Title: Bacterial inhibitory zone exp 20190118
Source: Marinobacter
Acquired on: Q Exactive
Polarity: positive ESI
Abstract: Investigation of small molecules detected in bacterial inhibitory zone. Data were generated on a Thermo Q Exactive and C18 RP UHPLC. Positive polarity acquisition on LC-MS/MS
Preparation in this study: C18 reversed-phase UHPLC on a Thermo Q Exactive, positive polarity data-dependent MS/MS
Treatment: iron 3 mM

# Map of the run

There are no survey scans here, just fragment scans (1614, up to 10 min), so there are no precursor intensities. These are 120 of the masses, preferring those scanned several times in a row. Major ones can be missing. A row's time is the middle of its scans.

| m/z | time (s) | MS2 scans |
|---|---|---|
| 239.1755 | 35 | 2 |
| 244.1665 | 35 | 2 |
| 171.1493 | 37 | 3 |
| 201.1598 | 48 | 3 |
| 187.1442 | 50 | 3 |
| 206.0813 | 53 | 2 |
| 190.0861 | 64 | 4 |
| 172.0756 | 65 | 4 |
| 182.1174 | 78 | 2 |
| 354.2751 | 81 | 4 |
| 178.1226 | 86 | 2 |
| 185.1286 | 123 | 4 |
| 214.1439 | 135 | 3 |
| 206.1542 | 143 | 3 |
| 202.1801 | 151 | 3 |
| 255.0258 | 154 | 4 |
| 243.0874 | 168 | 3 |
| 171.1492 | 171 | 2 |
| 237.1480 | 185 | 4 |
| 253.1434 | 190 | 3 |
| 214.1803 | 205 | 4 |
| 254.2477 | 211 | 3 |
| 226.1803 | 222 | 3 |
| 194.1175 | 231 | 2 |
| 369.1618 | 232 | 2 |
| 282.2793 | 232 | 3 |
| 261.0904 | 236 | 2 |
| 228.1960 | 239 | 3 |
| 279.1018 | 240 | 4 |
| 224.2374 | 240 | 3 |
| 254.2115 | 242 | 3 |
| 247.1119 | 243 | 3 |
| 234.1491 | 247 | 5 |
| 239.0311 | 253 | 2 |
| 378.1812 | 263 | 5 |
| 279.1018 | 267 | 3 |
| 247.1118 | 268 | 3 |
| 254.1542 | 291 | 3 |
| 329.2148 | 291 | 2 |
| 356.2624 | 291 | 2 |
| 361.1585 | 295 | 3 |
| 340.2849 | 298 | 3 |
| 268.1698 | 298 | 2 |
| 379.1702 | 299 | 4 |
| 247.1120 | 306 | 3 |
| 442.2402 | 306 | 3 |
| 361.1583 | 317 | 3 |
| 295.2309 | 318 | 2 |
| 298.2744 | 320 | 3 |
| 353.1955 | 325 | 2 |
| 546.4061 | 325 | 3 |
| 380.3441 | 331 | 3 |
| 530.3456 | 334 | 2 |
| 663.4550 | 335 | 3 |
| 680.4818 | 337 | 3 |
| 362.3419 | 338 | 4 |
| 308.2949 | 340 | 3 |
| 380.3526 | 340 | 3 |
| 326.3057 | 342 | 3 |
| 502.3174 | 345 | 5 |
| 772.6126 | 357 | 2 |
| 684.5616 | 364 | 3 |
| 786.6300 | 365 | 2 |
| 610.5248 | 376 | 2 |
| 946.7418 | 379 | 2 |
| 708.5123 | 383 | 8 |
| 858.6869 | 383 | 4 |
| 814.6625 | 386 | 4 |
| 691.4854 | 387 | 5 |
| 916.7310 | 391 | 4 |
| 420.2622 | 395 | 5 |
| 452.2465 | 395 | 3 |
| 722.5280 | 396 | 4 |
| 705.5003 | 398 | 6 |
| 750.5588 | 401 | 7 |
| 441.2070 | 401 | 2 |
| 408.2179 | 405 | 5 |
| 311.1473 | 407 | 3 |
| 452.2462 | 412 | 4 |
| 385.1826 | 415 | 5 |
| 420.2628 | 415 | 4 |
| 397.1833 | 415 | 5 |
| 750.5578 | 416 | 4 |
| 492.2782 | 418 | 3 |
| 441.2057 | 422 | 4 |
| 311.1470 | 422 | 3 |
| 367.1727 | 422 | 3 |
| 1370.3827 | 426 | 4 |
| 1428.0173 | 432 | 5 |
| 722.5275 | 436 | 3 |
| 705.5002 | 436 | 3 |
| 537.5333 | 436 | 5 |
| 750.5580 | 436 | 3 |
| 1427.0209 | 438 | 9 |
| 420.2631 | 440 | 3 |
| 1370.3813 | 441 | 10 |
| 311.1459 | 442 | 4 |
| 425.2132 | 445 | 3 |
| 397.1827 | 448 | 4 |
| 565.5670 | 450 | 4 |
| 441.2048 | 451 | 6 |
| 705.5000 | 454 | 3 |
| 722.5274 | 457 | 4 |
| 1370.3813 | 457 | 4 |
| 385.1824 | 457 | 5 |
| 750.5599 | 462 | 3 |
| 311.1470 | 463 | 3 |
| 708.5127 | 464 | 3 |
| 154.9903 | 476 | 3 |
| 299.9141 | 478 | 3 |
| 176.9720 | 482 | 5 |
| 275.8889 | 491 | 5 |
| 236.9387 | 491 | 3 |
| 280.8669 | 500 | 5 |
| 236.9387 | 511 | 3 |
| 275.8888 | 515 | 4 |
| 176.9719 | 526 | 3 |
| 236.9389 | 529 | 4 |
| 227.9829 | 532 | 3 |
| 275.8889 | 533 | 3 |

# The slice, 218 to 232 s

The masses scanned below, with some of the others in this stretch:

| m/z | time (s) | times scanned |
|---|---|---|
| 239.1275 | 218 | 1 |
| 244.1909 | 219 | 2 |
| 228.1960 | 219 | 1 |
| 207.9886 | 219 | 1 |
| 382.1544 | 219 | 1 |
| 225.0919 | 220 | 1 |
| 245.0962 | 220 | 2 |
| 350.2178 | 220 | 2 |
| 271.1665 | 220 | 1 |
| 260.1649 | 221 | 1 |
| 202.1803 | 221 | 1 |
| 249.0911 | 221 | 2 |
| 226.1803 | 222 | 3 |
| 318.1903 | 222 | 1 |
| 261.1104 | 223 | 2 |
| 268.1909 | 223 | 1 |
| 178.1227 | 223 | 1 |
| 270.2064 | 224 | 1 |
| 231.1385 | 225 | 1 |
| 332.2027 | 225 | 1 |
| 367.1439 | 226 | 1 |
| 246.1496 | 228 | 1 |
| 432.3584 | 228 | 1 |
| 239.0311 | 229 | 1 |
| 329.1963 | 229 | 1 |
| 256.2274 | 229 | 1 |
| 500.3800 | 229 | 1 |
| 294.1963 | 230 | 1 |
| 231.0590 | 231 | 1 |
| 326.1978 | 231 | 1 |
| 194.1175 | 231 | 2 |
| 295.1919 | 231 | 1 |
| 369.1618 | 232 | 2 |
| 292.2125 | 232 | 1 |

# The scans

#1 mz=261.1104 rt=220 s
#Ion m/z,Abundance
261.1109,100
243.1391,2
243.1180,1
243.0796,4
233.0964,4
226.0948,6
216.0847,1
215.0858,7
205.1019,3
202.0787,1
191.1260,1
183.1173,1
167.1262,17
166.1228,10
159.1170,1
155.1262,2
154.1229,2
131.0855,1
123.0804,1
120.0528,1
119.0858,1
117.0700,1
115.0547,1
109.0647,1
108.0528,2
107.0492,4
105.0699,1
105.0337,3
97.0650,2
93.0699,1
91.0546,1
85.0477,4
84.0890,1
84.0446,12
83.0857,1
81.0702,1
Ion formula probably C13H18NaO4+. This ion alone may not settle the call.

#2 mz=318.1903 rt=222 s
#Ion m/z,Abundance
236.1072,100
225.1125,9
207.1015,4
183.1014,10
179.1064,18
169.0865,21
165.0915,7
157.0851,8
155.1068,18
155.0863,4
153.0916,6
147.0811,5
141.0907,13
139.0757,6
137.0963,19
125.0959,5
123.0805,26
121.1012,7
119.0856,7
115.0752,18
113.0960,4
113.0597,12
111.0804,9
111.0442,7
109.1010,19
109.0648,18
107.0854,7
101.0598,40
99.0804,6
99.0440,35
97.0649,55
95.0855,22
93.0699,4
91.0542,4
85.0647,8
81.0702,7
Small ions: 169.0865 C9H13O3+, 155.1068 C9H15O2+, 141.0907 C8H13O2+, 139.0757 C8H11O2+, 137.0963 C9H13O+, 125.0959 C8H13O+, 121.1012 C9H13+, 119.0856 C9H11+, 115.0752 C6H11O2+, 113.0597 C6H9O2+, 111.0804 C7H11O+, 111.0442 C6H7O2+, 109.1010 C8H13+, 109.0648 C7H9O+, 107.0854 C8H11+, 101.0598 C5H9O2+, 99.0804 C6H11O+, 99.0440 C5H7O2+, 97.0649 C6H9O+, 95.0855 C7H11+, 85.0647 C5H9O+, 81.0702 C6H9+. No formula scored well. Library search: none.

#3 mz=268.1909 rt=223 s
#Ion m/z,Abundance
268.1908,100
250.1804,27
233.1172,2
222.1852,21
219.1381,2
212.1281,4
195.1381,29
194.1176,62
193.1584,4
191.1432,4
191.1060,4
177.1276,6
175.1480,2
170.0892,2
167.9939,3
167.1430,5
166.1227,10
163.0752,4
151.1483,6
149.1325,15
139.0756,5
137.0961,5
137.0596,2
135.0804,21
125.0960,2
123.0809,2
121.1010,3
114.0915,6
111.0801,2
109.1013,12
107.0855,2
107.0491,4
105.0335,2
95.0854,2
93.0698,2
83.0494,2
The ion is C15H26NO3+. Estimated probability 1.00.
Fragment ions:
268.1908 = C15H26NO3+ (precursor)
250.1804 = C15H24NO2+ (H2O lost)
222.1852 = C14H24NO+ (CH2O2 lost)
219.1381 = C14H19O2+
212.1281 = C11H18NO3+ (C4H8 lost)
195.1381 = C12H19O2+ (C3H7NO lost)
194.1176 = C11H16NO2+ (C4H10O lost)
193.1584 = C13H21O+ (C2H5NO2 lost)
191.1432 = C13H19O+ (C2H7NO2 lost)
191.1060 = C12H15O2+
177.1276 = C12H17O+ (C3H9NO2 lost)
167.1430 = C11H19O+ (C4H7NO2 lost)
166.1227 = C10H16NO+ (C5H10O2 lost)
151.1483 = C11H19+ (C4H7NO3 lost)
149.1325 = C11H17+ (C4H9NO3 lost)
139.0756 = C8H11O2+ (C7H15NO lost)
137.0961 = C9H13O+ (C6H13NO2 lost)
135.0804 = C9H11O+ (C6H15NO2 lost)
121.1010 = C9H13+ (C6H13NO3 lost)
114.0915 = C6H12NO+ (C9H14O2 lost)
109.1013 = C8H13+ (C7H13NO3 lost)
107.0491 = C7H7O+ (C8H19NO2 lost)
105.0335 = C7H5O+

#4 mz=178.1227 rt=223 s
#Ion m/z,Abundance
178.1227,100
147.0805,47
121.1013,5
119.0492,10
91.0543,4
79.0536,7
The ion is C11H16NO+. Estimated probability 1.00.
Fragment ions:
178.1227 = C11H16NO+ (precursor)
147.0805 = C10H11O+ (CH5N lost)
121.1013 = C9H13+ (C2H3NO lost)
119.0492 = C8H7O+ (C3H9N lost)
91.0543 = C7H7+ (C4H9NO lost)
79.0536 = C6H7+ (C5H9NO lost)

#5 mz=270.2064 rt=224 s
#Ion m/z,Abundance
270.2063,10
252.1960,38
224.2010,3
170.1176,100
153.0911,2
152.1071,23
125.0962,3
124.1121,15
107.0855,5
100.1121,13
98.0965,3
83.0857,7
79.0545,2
Ion C15H28NO3+, likely [M+H]+ of C15H27NO3; structure open. Estimated probability 0.98.
Fragment ions:
270.2063 = C15H28NO3+ (precursor)
252.1960 = C15H26NO2+ (H2O lost)
170.1176 = C9H16NO2+ (C6H12O lost)
152.1071 = C9H14NO+ (C6H14O2 lost)
124.1121 = C8H14N+ (C7H14O3 lost)
107.0855 = C8H11+ (C7H17NO3 lost)
100.1121 = C6H14N+ (C9H14O3 lost)
83.0857 = C6H11+ (C9H17NO3 lost)

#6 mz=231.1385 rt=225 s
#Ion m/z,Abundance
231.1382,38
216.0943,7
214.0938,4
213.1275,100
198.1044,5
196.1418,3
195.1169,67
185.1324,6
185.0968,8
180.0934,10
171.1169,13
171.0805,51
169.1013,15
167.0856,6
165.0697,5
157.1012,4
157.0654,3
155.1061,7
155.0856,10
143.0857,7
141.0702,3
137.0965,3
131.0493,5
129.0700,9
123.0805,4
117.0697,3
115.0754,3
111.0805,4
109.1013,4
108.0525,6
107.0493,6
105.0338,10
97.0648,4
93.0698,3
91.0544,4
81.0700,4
The ion is C15H19O2+. Estimated probability 0.99.
Fragment ions:
231.1382 = C15H19O2+ (precursor)
213.1275 = C15H17O+ (H2O lost)
195.1169 = C15H15+ (2 H2O lost)
185.1324 = C14H17+ (CH2O2 lost)
185.0968 = C13H13O+ (C2H6O lost)
171.1169 = C13H15+ (C2H4O2 lost)
171.0805 = C12H11O+ (C3H8O lost)
169.1013 = C13H13+ (C2H6O2 lost)
167.0856 = C13H11+
165.0697 = C13H9+
155.1061 = C9H15O2+ (C6H4 lost)
155.0856 = C12H11+ (C3H8O2 lost)
143.0857 = C11H11+ (C4H8O2 lost)
131.0493 = C9H7O+ (C6H12O lost)
129.0700 = C10H9+ (C5H10O2 lost)
107.0493 = C7H7O+ (C8H12O lost)
105.0338 = C7H5O+ (C8H14O lost)
97.0648 = C6H9O+ (C9H10O lost)

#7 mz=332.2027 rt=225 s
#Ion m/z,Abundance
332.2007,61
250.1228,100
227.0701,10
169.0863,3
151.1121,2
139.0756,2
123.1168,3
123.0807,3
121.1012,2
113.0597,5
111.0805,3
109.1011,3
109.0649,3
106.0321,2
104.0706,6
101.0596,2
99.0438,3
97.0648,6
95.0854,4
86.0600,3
Small ions: 113.0597 C6H9O2+, 104.0706 C4H10NO2+, 97.0648 C6H9O+. No formula scored well. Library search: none.

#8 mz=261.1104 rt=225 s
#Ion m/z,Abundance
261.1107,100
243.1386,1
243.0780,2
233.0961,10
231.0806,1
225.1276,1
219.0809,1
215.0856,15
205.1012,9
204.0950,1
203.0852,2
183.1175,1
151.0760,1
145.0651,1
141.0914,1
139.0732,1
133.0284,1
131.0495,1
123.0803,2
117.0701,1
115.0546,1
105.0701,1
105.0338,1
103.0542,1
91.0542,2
Ion formula probably C13H18NaO4+. This ion alone may not settle the call.

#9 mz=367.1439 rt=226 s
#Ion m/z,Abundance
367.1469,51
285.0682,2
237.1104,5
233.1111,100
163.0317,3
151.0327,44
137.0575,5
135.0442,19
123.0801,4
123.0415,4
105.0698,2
Tentative formulas, best first: C16H23N4O4S+, score 0.14. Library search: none.

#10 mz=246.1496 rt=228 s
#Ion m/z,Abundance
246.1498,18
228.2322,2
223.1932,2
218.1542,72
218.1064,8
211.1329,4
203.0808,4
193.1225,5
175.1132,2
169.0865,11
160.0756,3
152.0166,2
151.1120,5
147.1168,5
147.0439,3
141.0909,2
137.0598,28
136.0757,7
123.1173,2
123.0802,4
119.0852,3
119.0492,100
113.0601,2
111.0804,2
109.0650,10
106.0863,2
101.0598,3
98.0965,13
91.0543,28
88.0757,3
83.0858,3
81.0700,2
Losses from the precursor: CO to 218.1542. Small ions: 137.0598 C8H9O2+, 136.0757 C8H10NO+, 109.0650 C7H9O+, 98.0965 C6H12N+, 91.0543 C7H7+. Often a marker: 91.0543 (benzyl or tropylium); isomers are possible. Tentative formulas, best first: C15H20NO2+, score 0.37. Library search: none.

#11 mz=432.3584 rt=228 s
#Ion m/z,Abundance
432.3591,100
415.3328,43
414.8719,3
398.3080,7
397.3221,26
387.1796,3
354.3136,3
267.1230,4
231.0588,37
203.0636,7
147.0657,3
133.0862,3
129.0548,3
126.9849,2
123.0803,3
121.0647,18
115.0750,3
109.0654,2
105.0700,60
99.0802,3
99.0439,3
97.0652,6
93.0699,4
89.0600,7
Ion formula probably C26H46N3O2+. Estimated probability 0.77.
Fragment ions:
432.3591 = C26H46N3O2+ (precursor)
415.3328 = C26H43N2O2+ (NH3 lost)
397.3221 = C26H41N2O+ (H2O + NH3 lost)
121.0647 = C8H9O+
115.0750 = C6H11O2+
105.0700 = C8H9+
99.0802 = C6H11O+
99.0439 = C5H7O2+
97.0652 = C6H9O+
93.0699 = C7H9+

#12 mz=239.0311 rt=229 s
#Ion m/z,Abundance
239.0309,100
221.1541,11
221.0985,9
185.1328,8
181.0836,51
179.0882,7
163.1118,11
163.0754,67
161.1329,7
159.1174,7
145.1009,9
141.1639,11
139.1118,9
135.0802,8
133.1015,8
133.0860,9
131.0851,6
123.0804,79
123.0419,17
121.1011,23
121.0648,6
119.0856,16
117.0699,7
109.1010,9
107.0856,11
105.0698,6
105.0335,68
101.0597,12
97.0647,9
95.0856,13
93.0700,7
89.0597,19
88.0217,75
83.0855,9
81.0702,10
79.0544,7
Small ions: 101.0597 C5H9O2+, 97.0647 C6H9O+, 89.0597 C4H9O2+, 83.0855 C6H11+, 81.0702 C6H9+, 79.0544 C6H7+. Often a marker: 89.0597 (polyethylene glycol unit); isomers are possible. No formula scored well. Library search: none.

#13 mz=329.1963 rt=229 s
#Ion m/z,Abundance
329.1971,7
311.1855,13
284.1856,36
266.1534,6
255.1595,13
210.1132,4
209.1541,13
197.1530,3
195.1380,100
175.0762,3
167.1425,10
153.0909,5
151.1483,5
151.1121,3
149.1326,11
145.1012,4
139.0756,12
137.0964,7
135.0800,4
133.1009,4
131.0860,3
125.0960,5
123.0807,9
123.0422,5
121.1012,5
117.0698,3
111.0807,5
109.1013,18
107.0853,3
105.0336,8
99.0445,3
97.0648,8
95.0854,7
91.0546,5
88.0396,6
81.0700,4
Ion C17H29O6+, likely [M+H]+ of C17H28O6; structure open. This ion alone may not settle the call. Estimated probability 0.79.
Fragment ions:
329.1971 = C17H29O6+ (precursor)
311.1855 = C17H27O5+ (H2O lost)
255.1595 = C14H23O4+ (C3H6O2 lost)
209.1541 = C13H21O2+ (C4H8O4 lost)
195.1380 = C12H19O2+ (C5H10O4 lost)
167.1425 = C11H19O+ (C6H10O5 lost)
153.0909 = C9H13O2+ (C8H16O4 lost)
151.1483 = C11H19+ (C6H10O6 lost)
149.1326 = C11H17+ (C6H12O6 lost)
145.1012 = C11H13+
139.0756 = C8H11O2+ (C9H18O4 lost)
137.0964 = C9H13O+ (C8H16O5 lost)
135.0800 = C9H11O+ (C8H18O5 lost)
125.0960 = C8H13O+
121.1012 = C9H13+
111.0807 = C7H11O+
109.1013 = C8H13+
105.0336 = C7H5O+
97.0648 = C6H9O+
95.0854 = C7H11+
91.0546 = C7H7+

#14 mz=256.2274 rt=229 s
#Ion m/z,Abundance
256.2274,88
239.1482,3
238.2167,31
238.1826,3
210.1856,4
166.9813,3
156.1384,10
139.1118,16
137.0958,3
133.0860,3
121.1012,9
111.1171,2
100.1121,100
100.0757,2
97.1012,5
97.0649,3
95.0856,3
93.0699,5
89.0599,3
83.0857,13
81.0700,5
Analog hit: 3-hydroxynonanoyl amylamine | CCCCCCC(O)CC(=O)NCCCCC | [M+H]+ | delta +12.0000 | +C. So [M+H]+ of C15H29NO2. The link is tentative.
Fragment ions:
256.2274 = C15H30NO2+ (precursor)
238.2167 = C15H28NO+ (H2O lost)
156.1384 = C9H18NO+ (C6H12O lost)
139.1118 = C9H15O+ (C6H15NO lost)
121.1012 = C9H13+
100.1121 = C6H14N+ (C9H16O2 lost)
97.1012 = C7H13+ (C8H17NO2 lost)
97.0649 = C6H9O+ (C9H21NO lost)
95.0856 = C7H11+ (C8H19NO2 lost)
93.0699 = C7H9+
83.0857 = C6H11+ (C9H19NO2 lost)
81.0700 = C6H9+ (C9H21NO2 lost)

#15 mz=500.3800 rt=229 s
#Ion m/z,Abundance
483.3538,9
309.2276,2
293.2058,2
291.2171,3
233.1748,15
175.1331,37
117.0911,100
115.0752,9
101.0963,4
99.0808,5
Likely PPG (8), CC(O)COC(C)COC(C)COC(C)COC(C)COC(C)COC(C)COC(C)CO (C24H50O9, [M+NH4]+). Estimated probability 0.77. Class: Organooxygen compounds.
Chance of each structure for C24H50O9 [M+NH4]+:
0.77 PPG (8), CC(O)COC(C)COC(C)COC(C)COC(C)COC(C)COC(C)COC(C)CO
0.05 OCCCOCCCOCCCOCCCOCCCOCCCOCCCOCCCO
0.04 CC(O)COC(C)COC(C)COC(C)COCC(C)OCC(C)OCC(C)OCC(C)O
0.14 none of these
Fragment ions:
483.3538 = C24H51O9+ (NH3 lost)
233.1748 = C12H25O4+
175.1331 = C9H19O3+
117.0911 = C6H13O2+
115.0752 = C6H11O2+
99.0808 = C6H11O+

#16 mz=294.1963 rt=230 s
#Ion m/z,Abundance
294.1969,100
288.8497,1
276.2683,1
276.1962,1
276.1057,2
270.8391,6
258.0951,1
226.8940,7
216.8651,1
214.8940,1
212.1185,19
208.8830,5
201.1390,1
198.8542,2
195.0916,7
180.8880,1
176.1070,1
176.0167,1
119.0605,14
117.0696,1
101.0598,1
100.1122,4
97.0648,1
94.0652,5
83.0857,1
Ion C19H24N3+, likely [M+H]+ of C19H23N3; structure open. Estimated probability 0.98.
Fragment ions:
294.1969 = C19H24N3+ (precursor)
212.1185 = C13H14N3+ (C6H10 lost)
201.1390 = C13H17N2+ (C6H7N lost)
195.0916 = C13H11N2+ (C6H13N lost)
119.0605 = C7H7N2+ (C12H17N lost)
100.1122 = C6H14N+ (C13H10N2 lost)
94.0652 = C6H8N+
83.0857 = C6H11+

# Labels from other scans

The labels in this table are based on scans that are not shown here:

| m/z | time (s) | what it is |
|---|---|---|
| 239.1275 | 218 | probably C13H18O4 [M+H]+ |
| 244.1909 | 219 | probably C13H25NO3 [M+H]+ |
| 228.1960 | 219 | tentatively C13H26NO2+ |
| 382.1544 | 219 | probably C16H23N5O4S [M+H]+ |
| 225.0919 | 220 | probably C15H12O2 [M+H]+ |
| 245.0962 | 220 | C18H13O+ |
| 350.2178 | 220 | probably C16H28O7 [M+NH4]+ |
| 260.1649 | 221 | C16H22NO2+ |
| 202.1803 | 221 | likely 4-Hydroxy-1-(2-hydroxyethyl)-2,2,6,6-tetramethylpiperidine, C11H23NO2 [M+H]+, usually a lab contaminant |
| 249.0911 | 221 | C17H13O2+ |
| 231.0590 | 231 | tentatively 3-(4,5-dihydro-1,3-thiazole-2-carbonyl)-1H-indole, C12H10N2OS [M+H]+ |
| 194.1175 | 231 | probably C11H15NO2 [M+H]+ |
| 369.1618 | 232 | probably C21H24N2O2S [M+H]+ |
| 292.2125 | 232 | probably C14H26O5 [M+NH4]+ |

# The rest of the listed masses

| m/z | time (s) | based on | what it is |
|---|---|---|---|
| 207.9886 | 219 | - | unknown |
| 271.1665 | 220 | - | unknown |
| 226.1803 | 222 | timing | probably [M+H-H2O]+ of the molecule that gives 244.1909 (C13H25NO3) |
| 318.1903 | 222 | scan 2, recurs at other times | unknown (perhaps background, or a peak's tail) |
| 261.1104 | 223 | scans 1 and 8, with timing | probably [M+Na]+ of the molecule that gives 239.1275 (C13H18O4) |
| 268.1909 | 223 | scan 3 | C15H26NO3+ |
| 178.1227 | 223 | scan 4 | C11H16NO+ |
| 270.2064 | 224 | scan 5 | probably C15H27NO3 [M+H]+ |
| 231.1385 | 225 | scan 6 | C15H19O2+ |
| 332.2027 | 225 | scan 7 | unknown |
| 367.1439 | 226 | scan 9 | unknown |
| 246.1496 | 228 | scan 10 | unknown |
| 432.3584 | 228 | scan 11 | tentatively C26H46N3O2+ |
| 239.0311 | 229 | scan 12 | unknown |
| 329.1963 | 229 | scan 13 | probably C17H28O6 [M+H]+ |
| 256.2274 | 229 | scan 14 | probably C15H29NO2 [M+H]+ |
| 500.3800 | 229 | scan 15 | likely PPG (8), C24H50O9 [M+NH4]+, usually a lab contaminant |
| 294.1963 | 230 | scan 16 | probably C19H23N3 [M+H]+ |
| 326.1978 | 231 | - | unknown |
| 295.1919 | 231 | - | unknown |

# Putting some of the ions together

- At 218 s, 2 masses probably come from one molecule, C13H18O4: 239.1275 [M+H]+ and 261.1104 [M+Na]+.
- At 219 s, 2 masses probably come from one molecule, C13H25NO3: 244.1909 [M+H]+ and 226.1803 [M+H-H2O]+.